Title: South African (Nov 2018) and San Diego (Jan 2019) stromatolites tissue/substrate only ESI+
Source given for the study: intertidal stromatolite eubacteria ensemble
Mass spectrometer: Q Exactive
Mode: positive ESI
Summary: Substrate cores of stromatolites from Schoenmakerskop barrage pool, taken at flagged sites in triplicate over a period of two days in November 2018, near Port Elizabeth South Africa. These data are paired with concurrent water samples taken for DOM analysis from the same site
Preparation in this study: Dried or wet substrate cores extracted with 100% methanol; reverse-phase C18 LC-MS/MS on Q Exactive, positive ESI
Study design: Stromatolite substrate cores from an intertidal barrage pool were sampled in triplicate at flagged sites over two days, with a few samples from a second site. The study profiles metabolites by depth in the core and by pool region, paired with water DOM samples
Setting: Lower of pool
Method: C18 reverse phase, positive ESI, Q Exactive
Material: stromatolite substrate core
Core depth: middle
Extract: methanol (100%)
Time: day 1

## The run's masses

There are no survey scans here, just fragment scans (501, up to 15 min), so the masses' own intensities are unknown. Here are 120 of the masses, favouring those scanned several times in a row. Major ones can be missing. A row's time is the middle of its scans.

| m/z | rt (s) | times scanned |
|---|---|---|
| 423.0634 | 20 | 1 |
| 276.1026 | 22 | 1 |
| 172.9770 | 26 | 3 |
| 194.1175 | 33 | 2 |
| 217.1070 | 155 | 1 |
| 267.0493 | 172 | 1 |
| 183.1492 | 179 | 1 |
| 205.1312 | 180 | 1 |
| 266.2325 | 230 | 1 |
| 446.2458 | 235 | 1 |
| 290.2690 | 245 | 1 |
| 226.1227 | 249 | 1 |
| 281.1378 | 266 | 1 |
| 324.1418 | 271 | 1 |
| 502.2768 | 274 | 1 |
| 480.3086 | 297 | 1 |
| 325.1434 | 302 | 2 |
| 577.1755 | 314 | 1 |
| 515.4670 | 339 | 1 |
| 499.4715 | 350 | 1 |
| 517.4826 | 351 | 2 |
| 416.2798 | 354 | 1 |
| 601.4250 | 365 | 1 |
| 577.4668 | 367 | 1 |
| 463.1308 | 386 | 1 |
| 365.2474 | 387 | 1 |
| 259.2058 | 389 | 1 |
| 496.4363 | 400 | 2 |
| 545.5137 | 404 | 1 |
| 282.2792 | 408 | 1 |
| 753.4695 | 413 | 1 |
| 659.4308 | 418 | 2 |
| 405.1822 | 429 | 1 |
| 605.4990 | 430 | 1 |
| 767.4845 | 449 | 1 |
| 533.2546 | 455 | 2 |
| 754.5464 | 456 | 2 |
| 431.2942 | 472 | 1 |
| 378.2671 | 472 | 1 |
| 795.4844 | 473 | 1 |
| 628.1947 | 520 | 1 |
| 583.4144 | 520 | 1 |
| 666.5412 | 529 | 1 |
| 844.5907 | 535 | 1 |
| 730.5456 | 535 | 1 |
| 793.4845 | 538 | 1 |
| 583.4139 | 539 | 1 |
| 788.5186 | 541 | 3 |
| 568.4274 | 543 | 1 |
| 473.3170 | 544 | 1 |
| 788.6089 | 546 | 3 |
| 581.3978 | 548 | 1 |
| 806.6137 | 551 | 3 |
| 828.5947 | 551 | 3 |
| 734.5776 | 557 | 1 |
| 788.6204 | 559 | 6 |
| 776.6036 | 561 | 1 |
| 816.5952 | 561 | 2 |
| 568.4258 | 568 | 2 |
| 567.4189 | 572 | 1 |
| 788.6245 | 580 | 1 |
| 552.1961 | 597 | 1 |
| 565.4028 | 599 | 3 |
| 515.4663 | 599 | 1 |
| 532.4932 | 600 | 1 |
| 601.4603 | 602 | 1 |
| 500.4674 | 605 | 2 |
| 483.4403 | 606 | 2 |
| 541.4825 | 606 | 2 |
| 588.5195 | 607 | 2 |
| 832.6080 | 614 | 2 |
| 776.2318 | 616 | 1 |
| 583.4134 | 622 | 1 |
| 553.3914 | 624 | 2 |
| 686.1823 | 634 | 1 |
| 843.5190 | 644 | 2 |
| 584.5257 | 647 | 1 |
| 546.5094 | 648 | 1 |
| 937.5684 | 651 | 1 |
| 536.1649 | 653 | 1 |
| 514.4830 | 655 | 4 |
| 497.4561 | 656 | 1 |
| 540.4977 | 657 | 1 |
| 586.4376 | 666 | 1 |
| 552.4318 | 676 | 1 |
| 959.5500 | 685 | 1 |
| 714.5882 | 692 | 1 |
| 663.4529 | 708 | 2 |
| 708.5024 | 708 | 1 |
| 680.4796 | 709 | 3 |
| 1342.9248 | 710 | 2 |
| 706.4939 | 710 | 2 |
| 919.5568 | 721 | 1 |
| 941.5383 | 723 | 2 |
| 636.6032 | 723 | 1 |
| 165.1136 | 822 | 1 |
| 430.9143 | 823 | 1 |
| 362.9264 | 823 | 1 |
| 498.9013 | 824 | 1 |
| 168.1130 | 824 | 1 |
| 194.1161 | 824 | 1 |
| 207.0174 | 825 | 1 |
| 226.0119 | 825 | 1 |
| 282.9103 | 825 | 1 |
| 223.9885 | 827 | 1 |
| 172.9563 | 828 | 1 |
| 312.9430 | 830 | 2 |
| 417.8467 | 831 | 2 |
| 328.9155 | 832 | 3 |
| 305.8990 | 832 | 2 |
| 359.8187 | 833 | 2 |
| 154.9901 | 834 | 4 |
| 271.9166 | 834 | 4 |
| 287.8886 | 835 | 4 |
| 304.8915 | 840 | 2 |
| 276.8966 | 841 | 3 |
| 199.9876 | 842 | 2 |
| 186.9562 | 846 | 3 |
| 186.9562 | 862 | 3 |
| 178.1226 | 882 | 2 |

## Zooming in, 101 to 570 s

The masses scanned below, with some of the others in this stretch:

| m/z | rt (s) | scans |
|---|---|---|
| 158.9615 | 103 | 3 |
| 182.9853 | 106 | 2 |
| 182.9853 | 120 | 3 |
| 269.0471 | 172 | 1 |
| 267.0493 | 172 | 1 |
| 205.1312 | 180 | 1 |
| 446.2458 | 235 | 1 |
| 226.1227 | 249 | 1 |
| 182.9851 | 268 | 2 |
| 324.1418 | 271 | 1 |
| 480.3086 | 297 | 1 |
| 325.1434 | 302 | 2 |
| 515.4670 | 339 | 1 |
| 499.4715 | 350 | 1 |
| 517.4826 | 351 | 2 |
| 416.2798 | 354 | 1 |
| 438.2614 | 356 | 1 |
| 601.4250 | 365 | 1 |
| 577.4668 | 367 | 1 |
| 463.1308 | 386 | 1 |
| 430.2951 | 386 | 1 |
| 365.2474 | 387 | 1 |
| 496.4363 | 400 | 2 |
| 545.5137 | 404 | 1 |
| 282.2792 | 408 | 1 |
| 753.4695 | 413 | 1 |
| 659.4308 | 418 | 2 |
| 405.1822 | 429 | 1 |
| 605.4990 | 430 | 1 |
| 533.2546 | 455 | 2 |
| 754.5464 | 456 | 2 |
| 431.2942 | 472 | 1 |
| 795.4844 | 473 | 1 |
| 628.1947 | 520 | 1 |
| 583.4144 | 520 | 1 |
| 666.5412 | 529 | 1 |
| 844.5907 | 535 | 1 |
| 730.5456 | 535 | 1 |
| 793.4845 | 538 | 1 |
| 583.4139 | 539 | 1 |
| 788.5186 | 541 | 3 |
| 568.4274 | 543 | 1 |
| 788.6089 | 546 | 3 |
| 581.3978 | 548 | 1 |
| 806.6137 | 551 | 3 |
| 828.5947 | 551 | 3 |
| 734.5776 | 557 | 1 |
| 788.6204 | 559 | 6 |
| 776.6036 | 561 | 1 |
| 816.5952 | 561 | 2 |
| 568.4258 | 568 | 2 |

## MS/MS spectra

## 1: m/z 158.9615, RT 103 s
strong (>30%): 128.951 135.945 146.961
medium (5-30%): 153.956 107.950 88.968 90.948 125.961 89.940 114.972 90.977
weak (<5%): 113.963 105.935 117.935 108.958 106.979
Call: Reads as salt cluster ion.

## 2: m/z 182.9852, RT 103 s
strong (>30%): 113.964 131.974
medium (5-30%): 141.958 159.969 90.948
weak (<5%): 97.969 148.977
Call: Reads as inorganic or metal-containing ion.

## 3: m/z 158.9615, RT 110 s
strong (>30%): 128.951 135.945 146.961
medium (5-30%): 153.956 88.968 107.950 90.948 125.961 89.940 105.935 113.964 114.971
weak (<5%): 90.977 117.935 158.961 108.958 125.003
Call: Reads as salt cluster ion.

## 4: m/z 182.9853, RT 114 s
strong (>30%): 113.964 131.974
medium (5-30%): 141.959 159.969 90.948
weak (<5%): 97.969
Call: Reads as inorganic or metal-containing ion.

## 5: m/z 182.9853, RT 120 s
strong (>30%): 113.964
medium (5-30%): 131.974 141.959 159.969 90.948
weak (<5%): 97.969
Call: Reads as inorganic or metal-containing ion.

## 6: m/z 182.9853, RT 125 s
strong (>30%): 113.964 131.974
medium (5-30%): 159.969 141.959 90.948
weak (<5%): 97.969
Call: Reads as inorganic or metal-containing ion.

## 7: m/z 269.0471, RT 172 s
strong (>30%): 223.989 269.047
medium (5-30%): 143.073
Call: Best ion formula, uncertain: C12H16BrN2+. The selected precursor is its M+2 isotope peak.

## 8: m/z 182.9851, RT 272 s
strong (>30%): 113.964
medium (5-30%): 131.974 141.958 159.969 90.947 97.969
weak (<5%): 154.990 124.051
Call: Reads as inorganic or metal-containing ion.

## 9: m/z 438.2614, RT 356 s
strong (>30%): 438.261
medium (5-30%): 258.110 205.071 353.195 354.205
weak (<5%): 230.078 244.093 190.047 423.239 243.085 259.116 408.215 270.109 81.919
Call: Likely Piericidin-A1-CD, CC=C(C)C(O)C(C)C=C(C)C=CCC(C)=CCc1[nH]c(OC)c(OC)c(=O)c1C (C25H37NO4, [M+Na]+).
Fragment ions: 190.047 = C8H9NNaO3+; 230.078 = C11H13NNaO3+; 244.093 = C12H15NNaO3+; 270.109 = C14H17NNaO3+; 408.215 = C23H31NNaO4+ (C2H6 lost); 438.261 = C25H37NNaO4+ (precursor)
Chance of each structure for C25H37NO4 [M+Na]+: Piericidin-A1-CD, CC=C(C)C(O)C(C)C=C(C)C=CCC(C)=CCc1[nH]c(OC)c(OC)c(=O)c1C: 0.72; CC=C(C)C(O)C(C)C=CC(C)=CCC(C)=CCc1[nH]c(OC)c(OC)c(=O)c1C: 0.09; CC=CC(OC)C(C)C=C(C)C=CCC(C)=CCc1[nH]c(OC)c(OC)c(=O)c1C: 0.05; not listed: 0.14

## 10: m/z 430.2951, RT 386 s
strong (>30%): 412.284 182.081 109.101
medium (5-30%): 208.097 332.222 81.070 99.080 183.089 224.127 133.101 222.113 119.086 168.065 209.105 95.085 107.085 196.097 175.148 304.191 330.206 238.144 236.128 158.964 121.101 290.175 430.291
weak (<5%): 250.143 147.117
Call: C26H40NO4+; most likely C26H39NO4 as [M+H]+. No structure assigned. Likely class: Prenol lipids.
Fragment ions: 81.070 = C6H9+; 95.085 = C7H11+; 99.080 = C6H11O+; 107.085 = C8H11+; 109.101 = C8H13+; 119.086 = C9H11+; 121.101 = C9H13+; 133.101 = C10H13+; 168.065 = C8H10NO3+; 175.148 = C13H19+; 182.081 = C9H12NO3+; 196.097 = C10H14NO3+; 208.097 = C11H14NO3+; 222.113 = C12H16NO3+; 224.127 = C12H18NO3+; 236.128 = C13H18NO3+; 238.144 = C13H20NO3+; 250.143 = C14H20NO3+; 290.175 = C17H24NO3+; 304.191 = C18H26NO3+; 330.206 = C20H28NO3+; 332.222 = C20H30NO3+ (C6H10O lost); 412.284 = C26H38NO3+ (H2O lost); 430.291 = C26H40NO4+ (precursor)
Chance of each structure for C26H39NO4 [M+H]+: Piericidin A5, CCC=C(C)C(O)C(C)C=C(C)C=CCC(C)=CCc1[nH]c(OC)c(OC)c(=O)c1C: 0.14; CC=C(C)C(O)C(C)C=C(C=CCC(C)=CCc1[nH]c(OC)c(OC)c(=O)c1C)CC: 0.06; Piericidin B, CC=C(C)C(OC)C(C)C=C(C)C=CCC(C)=CCc1nc(OC)c(OC)c(O)c1C: 0.05; Piericidin-A2, CC=C(C)C(O)C(C)C=C(C)C=C(C)CC(C)=CCc1nc(OC)c(OC)c(O)c1C: 0.05; not listed: 0.70

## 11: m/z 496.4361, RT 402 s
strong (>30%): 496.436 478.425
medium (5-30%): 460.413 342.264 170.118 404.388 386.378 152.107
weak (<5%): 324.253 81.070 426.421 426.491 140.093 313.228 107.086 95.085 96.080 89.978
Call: Best ion formula, uncertain: C30H58NO4+.
Fragment ions: 81.070 = C6H9+; 95.085 = C7H11+; 96.080 = C6H10N+; 107.086 = C8H11+; 152.107 = C9H14NO+; 170.118 = C9H16NO2+; 324.253 = C19H34NO3+; 342.264 = C19H36NO4+; 386.378 = C27H48N+; 404.388 = C27H50NO+ (C3H8O3 lost); 460.413 = C30H54NO2+ (2 H2O lost); 478.425 = C30H56NO3+ (H2O lost); 496.436 = C30H58NO4+ (precursor)

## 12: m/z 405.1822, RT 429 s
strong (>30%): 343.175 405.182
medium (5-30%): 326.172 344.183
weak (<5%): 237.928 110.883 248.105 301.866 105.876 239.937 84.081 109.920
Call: Candidate ion formulas, none certain: C21H26FN2O5+ 0.09.

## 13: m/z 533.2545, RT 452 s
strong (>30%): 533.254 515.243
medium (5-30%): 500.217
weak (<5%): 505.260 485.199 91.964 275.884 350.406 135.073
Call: C33H33N4O3+; most likely C33H32N4O3 as [M+H]+. No structure assigned. A better scan would help confirm this.
Fragment ions: 485.199 = C31H25N4O2+; 505.260 = C32H33N4O2+ (CO lost); 515.243 = C33H31N4O2+ (H2O lost); 533.254 = C33H33N4O3+ (precursor)

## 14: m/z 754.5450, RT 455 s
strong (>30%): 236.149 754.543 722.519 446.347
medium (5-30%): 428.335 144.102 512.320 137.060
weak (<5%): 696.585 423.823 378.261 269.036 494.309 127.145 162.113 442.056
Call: Neutral losses: CH4O to 722.519. Candidate ion formulas, none certain: C42H76NO10+ 0.16.

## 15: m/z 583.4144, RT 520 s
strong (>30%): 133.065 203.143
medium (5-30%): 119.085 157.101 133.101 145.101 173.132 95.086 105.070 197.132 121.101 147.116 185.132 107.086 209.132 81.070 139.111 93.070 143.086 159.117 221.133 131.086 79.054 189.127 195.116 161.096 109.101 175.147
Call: [M+H]+ of C40H54O3; a weak lead is 4',4'-dihydroxyechinenone, CC(C=CC=C(C)C=CC1=C(C)C(=O)CCC1(C)C)=CC=CC=C(C)C=CC=C(C)C=CC1=C(C)C(O)(O)CCC1(C)C or something close to it.
Fragment ions: 79.054 = C6H7+; 81.070 = C6H9+; 93.070 = C7H9+; 95.086 = C7H11+; 105.070 = C8H9+; 107.086 = C8H11+; 109.101 = C8H13+; 119.085 = C9H11+; 121.101 = C9H13+; 131.086 = C10H11+; 133.065 = C9H9O+; 133.101 = C10H13+; 139.111 = C9H15O+; 143.086 = C11H11+; 145.101 = C11H13+; 147.116 = C11H15+; 157.101 = C12H13+; 159.117 = C12H15+; 161.096 = C11H13O+; 173.132 = C13H17+; 175.147 = C13H19+; 185.132 = C14H17+; 189.127 = C13H17O+; 195.116 = C15H15+; 197.132 = C15H17+; 203.143 = C14H19O+; 209.132 = C16H17+; 221.133 = C17H17+
Chance of each structure for C40H54O3 [M+H]+: 4',4'-dihydroxyechinenone, CC(C=CC=C(C)C=CC1=C(C)C(=O)CCC1(C)C)=CC=CC=C(C)C=CC=C(C)C=CC1=C(C)C(O)(O)CCC1(C)C: 0.12; CC(C=CC=C(C)C=CC=C(C)C=CC(O)C(C)(C)O)=CC=CC=C(C)C=CC=C(C)C=CC1=C(C)C(=O)CCC1(C)C: 0.03; not listed: 0.85

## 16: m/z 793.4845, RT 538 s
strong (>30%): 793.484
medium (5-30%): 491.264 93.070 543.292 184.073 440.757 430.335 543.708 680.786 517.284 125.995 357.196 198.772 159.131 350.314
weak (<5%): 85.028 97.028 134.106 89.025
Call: Best ion formula, uncertain: C45H71NaO8P+. Another ion of the same compound would help confirm this.
Fragment ions: 85.028 = C4H5O2+; 89.025 = C3H5O3+; 93.070 = C7H9+; 97.028 = C5H5O2+; 793.484 = C45H71NaO8P+ (precursor)

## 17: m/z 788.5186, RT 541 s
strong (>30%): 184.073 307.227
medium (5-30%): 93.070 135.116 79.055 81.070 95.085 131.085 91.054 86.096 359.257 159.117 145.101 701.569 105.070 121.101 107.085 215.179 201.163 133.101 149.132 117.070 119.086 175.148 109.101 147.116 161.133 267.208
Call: Best ion formula, uncertain: C45H75NO8P+.
Fragment ions: 79.055 = C6H7+; 81.070 = C6H9+; 86.096 = C5H12N+; 91.054 = C7H7+; 93.070 = C7H9+; 95.085 = C7H11+; 105.070 = C8H9+; 107.085 = C8H11+; 109.101 = C8H13+; 117.070 = C9H9+; 119.086 = C9H11+; 121.101 = C9H13+; 131.085 = C10H11+; 133.101 = C10H13+; 135.116 = C10H15+; 145.101 = C11H13+; 147.116 = C11H15+; 149.132 = C11H17+; 159.117 = C12H15+; 161.133 = C12H17+; 175.148 = C13H19+; 184.073 = C5H15NO4P+; 201.163 = C15H21+; 215.179 = C16H23+; 307.227 = C19H31O3+; 359.257 = C23H35O3+

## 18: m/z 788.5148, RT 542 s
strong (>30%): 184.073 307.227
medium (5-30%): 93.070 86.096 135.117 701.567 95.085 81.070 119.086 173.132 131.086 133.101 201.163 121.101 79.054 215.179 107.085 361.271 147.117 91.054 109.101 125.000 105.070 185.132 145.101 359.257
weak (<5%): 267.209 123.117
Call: Best ion formula, uncertain: C45H75NO8P+. A better scan would help confirm this.
Fragment ions: 79.054 = C6H7+; 81.070 = C6H9+; 86.096 = C5H12N+; 91.054 = C7H7+; 93.070 = C7H9+; 95.085 = C7H11+; 105.070 = C8H9+; 107.085 = C8H11+; 109.101 = C8H13+; 119.086 = C9H11+; 121.101 = C9H13+; 123.117 = C9H15+; 125.000 = C2H6O4P+; 131.086 = C10H11+; 133.101 = C10H13+; 135.117 = C10H15+; 145.101 = C11H13+; 147.117 = C11H15+; 173.132 = C13H17+; 184.073 = C5H15NO4P+; 185.132 = C14H17+; 201.163 = C15H21+; 215.179 = C16H23+; 307.227 = C19H31O3+; 359.257 = C23H35O3+; 361.271 = C23H37O3+

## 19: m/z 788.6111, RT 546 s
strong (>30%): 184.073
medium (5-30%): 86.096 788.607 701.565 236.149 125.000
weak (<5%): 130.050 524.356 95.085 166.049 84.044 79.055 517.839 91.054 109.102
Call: Lipid PC 36:1 (C44H86NO8P, [M+H]+); chains and positions are not fixed.
Fragment ions: 86.096 = C5H12N+; 125.000 = C2H6O4P+; 184.073 = C5H15NO4P+; 236.149 = C10H22NO5+; 788.607 = C44H87NO8P+ (precursor)

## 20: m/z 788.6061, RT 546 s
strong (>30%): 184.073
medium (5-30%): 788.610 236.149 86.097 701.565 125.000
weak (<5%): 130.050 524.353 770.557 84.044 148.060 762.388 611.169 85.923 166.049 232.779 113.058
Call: Best ion formula, uncertain: C44H85NO8P+. The selected precursor is its M+2 isotope peak.

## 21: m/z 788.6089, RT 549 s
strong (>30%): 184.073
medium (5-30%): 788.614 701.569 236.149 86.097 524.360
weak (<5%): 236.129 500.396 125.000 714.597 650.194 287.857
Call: Best ion formula, uncertain: C44H85NO8P+. The selected precursor is its M+2 isotope peak.

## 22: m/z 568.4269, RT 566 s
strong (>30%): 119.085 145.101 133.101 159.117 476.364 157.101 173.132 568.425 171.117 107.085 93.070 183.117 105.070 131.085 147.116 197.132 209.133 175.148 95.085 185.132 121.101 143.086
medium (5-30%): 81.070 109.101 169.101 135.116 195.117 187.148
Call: By mass alone: 159.117 C12H15+, 157.101 C12H13+, 143.086 C11H11+, 133.101 C10H13+, 81.070 C6H9+.

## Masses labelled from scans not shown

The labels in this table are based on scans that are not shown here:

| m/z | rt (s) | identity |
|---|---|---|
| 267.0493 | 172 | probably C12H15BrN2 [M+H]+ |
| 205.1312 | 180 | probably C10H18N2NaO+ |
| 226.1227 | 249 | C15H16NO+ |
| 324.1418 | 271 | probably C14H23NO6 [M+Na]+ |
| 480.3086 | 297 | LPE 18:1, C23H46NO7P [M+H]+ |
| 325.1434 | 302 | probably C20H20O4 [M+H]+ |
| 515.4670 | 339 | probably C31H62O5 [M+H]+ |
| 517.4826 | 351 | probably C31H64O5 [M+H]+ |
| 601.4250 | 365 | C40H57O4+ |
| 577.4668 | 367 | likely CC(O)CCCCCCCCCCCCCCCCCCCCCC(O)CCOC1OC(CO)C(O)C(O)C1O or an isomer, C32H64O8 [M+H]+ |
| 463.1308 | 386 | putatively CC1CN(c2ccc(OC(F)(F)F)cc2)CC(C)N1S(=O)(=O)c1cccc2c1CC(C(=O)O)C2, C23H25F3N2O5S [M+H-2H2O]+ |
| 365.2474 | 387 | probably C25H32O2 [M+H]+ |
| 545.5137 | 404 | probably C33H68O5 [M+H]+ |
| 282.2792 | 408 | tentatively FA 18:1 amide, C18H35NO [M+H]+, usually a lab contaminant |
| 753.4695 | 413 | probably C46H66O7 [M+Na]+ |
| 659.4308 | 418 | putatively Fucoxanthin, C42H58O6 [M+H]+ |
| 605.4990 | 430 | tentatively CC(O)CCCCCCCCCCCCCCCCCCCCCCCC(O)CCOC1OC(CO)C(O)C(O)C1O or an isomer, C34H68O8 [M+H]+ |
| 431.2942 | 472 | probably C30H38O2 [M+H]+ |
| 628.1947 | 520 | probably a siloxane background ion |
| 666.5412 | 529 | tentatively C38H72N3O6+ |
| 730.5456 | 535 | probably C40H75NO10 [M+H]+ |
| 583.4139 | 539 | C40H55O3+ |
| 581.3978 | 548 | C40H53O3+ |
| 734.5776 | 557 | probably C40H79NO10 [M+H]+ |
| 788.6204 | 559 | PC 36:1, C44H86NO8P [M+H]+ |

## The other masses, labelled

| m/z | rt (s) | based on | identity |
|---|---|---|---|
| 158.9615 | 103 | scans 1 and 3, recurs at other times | probably a salt cluster ion (perhaps background, or a peak's tail) |
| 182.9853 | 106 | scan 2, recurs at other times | probably an inorganic or metal-containing ion (perhaps background, or a peak's tail) |
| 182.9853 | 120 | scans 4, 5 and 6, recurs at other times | probably an inorganic or metal-containing ion (perhaps background, or a peak's tail) |
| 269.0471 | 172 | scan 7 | perhaps an isotope peak of C12H16BrN2+ |
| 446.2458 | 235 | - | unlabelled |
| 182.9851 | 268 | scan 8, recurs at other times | probably an inorganic or metal-containing ion (perhaps background, or a peak's tail) |
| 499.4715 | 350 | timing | probably [M+H-H2O]+ of the molecule that gives 517.4826 (C31H64O5) |
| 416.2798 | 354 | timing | probably [M+H]+ of the molecule that gives 438.2614 (likely Piericidin-A1-CD) |
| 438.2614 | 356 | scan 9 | likely Piericidin-A1-CD, C25H37NO4 [M+Na]+ |
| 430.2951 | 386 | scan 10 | probably C26H39NO4 [M+H]+ |
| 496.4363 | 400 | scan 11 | tentatively C30H58NO4+ |
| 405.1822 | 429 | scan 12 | unlabelled |
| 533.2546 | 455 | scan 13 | probably C33H32N4O3 [M+H]+ |
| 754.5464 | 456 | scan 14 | unlabelled |
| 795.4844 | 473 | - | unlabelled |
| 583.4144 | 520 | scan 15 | tentatively 4',4'-dihydroxyechinenone or an isomer, C40H54O3 [M+H]+ |
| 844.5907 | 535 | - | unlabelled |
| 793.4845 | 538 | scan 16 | tentatively C45H71NaO8P+ |
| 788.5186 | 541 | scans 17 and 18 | tentatively C45H75NO8P+ |
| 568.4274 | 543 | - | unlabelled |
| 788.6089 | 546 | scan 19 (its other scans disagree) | PC 36:1, C44H86NO8P [M+H]+ |
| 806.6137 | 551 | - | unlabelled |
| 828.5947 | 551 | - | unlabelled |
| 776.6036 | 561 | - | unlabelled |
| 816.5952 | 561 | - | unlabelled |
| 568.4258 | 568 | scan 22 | unlabelled |

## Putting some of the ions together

- At 351 s, 2 masses probably come from one molecule, C31H64O5: 517.4826 [M+H]+ and 499.4715 [M+H-H2O]+.
- At 356 s, 2 masses probably come from one molecule, likely Piericidin-A1-CD (C25H37NO4): 438.2614 [M+Na]+ and 416.2798 [M+H]+.